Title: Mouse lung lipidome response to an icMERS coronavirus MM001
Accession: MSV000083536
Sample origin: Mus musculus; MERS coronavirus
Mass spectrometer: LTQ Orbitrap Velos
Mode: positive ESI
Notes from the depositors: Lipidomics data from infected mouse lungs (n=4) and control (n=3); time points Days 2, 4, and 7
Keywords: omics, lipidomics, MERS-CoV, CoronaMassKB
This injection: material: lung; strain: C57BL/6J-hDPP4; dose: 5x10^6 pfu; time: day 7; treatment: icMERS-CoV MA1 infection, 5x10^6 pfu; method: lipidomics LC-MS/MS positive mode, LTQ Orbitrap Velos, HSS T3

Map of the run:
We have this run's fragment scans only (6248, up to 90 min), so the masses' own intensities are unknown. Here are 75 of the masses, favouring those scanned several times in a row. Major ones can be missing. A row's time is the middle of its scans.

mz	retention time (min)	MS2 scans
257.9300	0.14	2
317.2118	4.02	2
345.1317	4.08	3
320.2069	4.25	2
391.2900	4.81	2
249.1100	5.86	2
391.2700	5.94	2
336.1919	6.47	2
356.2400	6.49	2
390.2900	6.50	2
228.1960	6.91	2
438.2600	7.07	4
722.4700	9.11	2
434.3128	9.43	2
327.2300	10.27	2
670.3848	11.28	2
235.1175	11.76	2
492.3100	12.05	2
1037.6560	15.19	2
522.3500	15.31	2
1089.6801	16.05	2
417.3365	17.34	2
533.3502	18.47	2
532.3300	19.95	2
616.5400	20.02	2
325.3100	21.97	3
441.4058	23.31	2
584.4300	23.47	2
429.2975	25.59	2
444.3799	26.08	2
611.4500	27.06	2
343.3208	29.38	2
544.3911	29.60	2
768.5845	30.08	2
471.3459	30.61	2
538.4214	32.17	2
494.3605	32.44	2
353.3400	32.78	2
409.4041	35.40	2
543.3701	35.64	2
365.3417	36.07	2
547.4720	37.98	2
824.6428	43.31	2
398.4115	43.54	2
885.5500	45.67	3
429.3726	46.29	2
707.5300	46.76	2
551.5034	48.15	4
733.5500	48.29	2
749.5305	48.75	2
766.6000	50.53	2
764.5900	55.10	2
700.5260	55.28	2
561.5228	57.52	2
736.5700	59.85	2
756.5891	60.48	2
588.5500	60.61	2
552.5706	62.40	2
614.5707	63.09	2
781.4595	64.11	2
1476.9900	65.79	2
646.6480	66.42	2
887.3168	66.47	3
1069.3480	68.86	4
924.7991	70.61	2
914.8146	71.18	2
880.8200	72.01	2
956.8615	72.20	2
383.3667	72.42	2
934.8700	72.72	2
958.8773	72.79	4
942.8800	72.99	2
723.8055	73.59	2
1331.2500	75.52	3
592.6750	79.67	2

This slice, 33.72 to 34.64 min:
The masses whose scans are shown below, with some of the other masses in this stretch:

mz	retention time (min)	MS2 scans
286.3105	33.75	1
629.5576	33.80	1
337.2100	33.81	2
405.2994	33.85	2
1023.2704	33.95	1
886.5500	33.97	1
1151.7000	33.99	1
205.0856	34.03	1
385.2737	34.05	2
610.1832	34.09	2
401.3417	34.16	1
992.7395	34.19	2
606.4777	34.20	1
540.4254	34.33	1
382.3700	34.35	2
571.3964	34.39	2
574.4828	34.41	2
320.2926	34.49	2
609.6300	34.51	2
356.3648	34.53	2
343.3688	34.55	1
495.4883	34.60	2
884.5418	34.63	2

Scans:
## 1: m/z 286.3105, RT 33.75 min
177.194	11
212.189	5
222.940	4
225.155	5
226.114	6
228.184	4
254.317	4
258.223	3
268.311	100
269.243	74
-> Best ion formula, uncertain: C18H40NO+. Much of the strong signal is not assigned to this ion.

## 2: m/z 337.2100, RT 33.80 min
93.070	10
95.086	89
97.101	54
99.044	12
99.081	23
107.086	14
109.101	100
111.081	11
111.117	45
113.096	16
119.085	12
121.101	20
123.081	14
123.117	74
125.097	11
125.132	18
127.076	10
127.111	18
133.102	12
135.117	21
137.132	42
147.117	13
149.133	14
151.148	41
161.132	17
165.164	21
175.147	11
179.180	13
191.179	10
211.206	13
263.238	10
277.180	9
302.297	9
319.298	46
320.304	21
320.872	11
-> Best ion formula, uncertain: C18H29N2O4+. The call may need more than this one scan. Estimated probability 0.70.
Peak formulas, by exact mass:
- 93.070 C7H9+
- 95.086 C7H11+
- 97.101 C7H13+
- 99.044 C5H7O2+
- 99.081 C6H11O+
- 107.086 C8H11+
- 109.101 C8H13+
- 111.081 C7H11O+
- 111.117 C8H15+
- 113.096 C7H13O+
- 119.085 C9H11+
- 121.101 C9H13+
- 123.081 C8H11O+
- 123.117 C9H15+
- 125.097 C8H13O+
- 125.132 C9H17+
- 127.076 C7H11O2+
- 127.111 C8H15O+
- 133.102 C10H13+
- 135.117 C10H15+
- 137.132 C10H17+
- 147.117 C11H15+
- 149.133 C11H17+
- 151.148 C11H19+
- 161.132 C12H17+
- 165.164 C12H21+
- 175.147 C13H19+
- 179.180 C13H23+
- 191.179 C14H23+
- 211.206 C14H27O+
- 277.180 C17H25O3+

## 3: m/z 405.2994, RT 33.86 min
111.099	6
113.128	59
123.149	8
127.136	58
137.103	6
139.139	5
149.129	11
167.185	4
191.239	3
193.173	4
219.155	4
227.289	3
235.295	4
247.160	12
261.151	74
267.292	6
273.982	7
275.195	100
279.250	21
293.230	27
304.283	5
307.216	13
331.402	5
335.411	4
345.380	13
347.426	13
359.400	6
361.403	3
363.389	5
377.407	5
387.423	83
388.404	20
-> Ion formula C25H41O4+; adduct and structure open. This scan alone may not settle the call. Much of the strong signal is not assigned to this ion.

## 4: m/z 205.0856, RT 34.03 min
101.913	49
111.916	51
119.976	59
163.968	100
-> Best ion formula, uncertain: C12H13O3+.

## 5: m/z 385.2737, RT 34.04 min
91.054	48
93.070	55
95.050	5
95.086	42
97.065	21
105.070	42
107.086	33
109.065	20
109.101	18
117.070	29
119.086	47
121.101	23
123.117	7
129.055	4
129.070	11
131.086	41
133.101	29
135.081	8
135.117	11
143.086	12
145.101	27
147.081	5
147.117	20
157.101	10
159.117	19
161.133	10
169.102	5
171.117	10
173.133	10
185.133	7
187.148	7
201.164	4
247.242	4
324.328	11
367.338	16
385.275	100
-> Ion formula C25H37O3+; adduct and structure open. Estimated probability 1.00.
Peak formulas, by exact mass:
- 91.054 C7H7+
- 93.070 C7H9+
- 95.050 C6H7O+
- 95.086 C7H11+
- 97.065 C6H9O+
- 105.070 C8H9+
- 107.086 C8H11+
- 109.065 C7H9O+
- 109.101 C8H13+
- 117.070 C9H9+
- 119.086 C9H11+
- 121.101 C9H13+
- 123.117 C9H15+
- 129.055 C6H9O3+
- 129.070 C10H9+
- 131.086 C10H11+
- 133.101 C10H13+
- 135.081 C9H11O+
- 135.117 C10H15+
- 143.086 C11H11+
- 145.101 C11H13+
- 147.081 C10H11O+
- 147.117 C11H15+
- 157.101 C12H13+
- 159.117 C12H15+
- 161.133 C12H17+
- 169.102 C13H13+
- 171.117 C13H15+
- 173.133 C13H17+
- 185.133 C14H17+
- 187.148 C14H19+
- 201.164 C15H21+
- 247.242 C18H31+
- 385.275 C25H37O3+ (precursor)

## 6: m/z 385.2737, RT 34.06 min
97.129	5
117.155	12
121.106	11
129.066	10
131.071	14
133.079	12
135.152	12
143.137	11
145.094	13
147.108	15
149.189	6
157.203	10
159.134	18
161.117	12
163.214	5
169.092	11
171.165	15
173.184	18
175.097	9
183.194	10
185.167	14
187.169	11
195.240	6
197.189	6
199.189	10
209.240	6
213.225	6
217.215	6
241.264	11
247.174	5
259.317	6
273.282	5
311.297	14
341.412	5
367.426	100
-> Ion formula C25H37O3+; adduct and structure open. This scan alone may not settle the call. Much of the strong signal is not assigned to this ion.

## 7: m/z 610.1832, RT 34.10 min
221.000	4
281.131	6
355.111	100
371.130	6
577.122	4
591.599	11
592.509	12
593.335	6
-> Reads as siloxane background ion. This scan alone may not settle the call. Estimated probability 0.93.

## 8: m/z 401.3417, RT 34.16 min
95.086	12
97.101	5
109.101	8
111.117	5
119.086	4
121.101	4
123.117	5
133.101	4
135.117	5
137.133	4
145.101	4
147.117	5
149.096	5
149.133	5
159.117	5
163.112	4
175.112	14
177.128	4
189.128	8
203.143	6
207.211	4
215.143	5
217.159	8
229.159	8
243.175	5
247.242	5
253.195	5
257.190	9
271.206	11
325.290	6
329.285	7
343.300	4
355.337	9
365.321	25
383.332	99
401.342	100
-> Ion formula C27H45O2+; adduct and structure open. Estimated probability 1.00.
Peak formulas, by exact mass:
- 95.086 C7H11+
- 97.101 C7H13+
- 109.101 C8H13+
- 111.117 C8H15+
- 121.101 C9H13+
- 123.117 C9H15+
- 133.101 C10H13+
- 135.117 C10H15+
- 145.101 C11H13+
- 147.117 C11H15+
- 149.096 C10H13O+
- 149.133 C11H17+
- 159.117 C12H15+
- 163.112 C11H15O+
- 175.112 C12H15O+
- 177.128 C12H17O+
- 189.128 C13H17O+
- 203.143 C14H19O+
- 207.211 C15H27+
- 215.143 C15H19O+
- 217.159 C15H21O+
- 229.159 C16H21O+
- 243.175 C17H23O+
- 247.242 C18H31+
- 257.190 C18H25O+
- 271.206 C19H27O+
- 325.290 C24H37+
- 329.285 C23H37O+
- 355.337 C26H43+
- 365.321 C27H41+
- 383.332 C27H43O+
- 401.342 C27H45O2+ (precursor)

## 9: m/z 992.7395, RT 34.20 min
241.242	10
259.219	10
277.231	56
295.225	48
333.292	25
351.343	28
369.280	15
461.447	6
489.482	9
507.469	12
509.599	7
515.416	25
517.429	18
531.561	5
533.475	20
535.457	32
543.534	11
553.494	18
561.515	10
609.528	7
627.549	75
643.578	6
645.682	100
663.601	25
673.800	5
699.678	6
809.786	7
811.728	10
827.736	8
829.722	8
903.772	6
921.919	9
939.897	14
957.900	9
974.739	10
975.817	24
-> Best ion formula, uncertain: C57H102NO12+.

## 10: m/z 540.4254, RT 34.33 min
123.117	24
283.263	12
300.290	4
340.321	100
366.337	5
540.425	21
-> C31H58NO6+; most likely C31H57NO6 as [M+H]+. No structure assigned. Estimated probability 0.92.
Peak formulas, by exact mass:
- 123.117 C9H15+
- 283.263 C18H35O2+
- 340.321 C21H42NO2+
- 366.337 C23H44NO2+
- 540.425 C31H58NO6+ (precursor)
Ranked candidates for C31H57NO6 [M+H]+:
- 0.22 CCCCCCCCCCCCCCCC(=O)OCCN1C(C)(C)CC(OC(=O)CCC(=O)O)CC1(C)C (in silico)
- 0.78 something else

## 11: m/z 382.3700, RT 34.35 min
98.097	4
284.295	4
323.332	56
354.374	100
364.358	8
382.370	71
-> Candidate ion formulas, none certain: C24H48NO2+ 0.87. If right, neutral C24H47NO2, [M+H]+. Under C24H48NO2+: assigned product ions: 364.358 C24H46NO+, 354.374 C23H48NO+, 323.332 C22H43O+.

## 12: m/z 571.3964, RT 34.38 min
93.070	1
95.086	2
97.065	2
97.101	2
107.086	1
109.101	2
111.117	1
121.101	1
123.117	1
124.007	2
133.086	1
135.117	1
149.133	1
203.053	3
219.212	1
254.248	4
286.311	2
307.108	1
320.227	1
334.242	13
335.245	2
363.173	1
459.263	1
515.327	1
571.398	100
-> By mass alone: 149.133 C11H17+, 135.117 C10H15+, 123.117 C9H15+, 121.101 C9H13+, 111.117 C8H15+, 109.101 C8H13+, 107.086 C8H11+, 97.101 C7H13+, 95.086 C7H11+, 93.070 C7H9+.

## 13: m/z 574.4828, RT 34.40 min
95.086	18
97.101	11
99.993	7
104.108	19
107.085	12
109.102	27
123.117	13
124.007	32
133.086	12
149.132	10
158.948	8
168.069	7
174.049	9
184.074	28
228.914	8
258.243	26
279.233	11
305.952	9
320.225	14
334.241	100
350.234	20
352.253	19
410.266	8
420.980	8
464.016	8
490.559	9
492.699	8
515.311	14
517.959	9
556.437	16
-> By mass alone: 149.132 C11H17+, 123.117 C9H15+, 109.102 C8H13+, 104.108 C5H14NO+, 97.101 C7H13+, 95.086 C7H11+.

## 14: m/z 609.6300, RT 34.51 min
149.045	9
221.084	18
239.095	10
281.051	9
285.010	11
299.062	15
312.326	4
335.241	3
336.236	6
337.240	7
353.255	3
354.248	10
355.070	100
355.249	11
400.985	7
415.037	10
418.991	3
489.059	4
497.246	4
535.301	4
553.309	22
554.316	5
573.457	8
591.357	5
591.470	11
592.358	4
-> Reads as siloxane background ion. Estimated probability 0.95.

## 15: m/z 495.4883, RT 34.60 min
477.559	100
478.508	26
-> Ion formula C31H63N2O2+; adduct and structure open. This scan alone may not settle the call. Much of the strong signal is not assigned to this ion.

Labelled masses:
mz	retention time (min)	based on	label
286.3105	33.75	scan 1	tentatively C18H40NO+ (the spectrum may be mixed)
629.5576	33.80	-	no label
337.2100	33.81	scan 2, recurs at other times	tentatively C18H29N2O4+ (perhaps background, or a peak's tail)
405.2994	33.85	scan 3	probably C25H41O4+ (the spectrum may be mixed)
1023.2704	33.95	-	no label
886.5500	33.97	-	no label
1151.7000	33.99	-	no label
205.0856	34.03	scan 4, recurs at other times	tentatively C12H13O3+ (perhaps background, or a peak's tail)
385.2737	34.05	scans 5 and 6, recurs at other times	C25H37O3+ (perhaps background, or a peak's tail)
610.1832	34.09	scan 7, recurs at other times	probably a siloxane background ion (perhaps background, or a peak's tail)
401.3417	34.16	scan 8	C27H45O2+
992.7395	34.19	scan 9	tentatively C57H102NO12+
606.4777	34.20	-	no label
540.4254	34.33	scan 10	probably C31H57NO6 [M+H]+
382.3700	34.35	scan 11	no label
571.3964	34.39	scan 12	no label
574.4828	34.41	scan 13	no label
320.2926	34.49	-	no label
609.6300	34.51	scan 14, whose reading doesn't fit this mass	no label
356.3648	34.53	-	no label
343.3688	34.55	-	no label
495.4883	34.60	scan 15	probably C31H63N2O2+ (the spectrum may be mixed)
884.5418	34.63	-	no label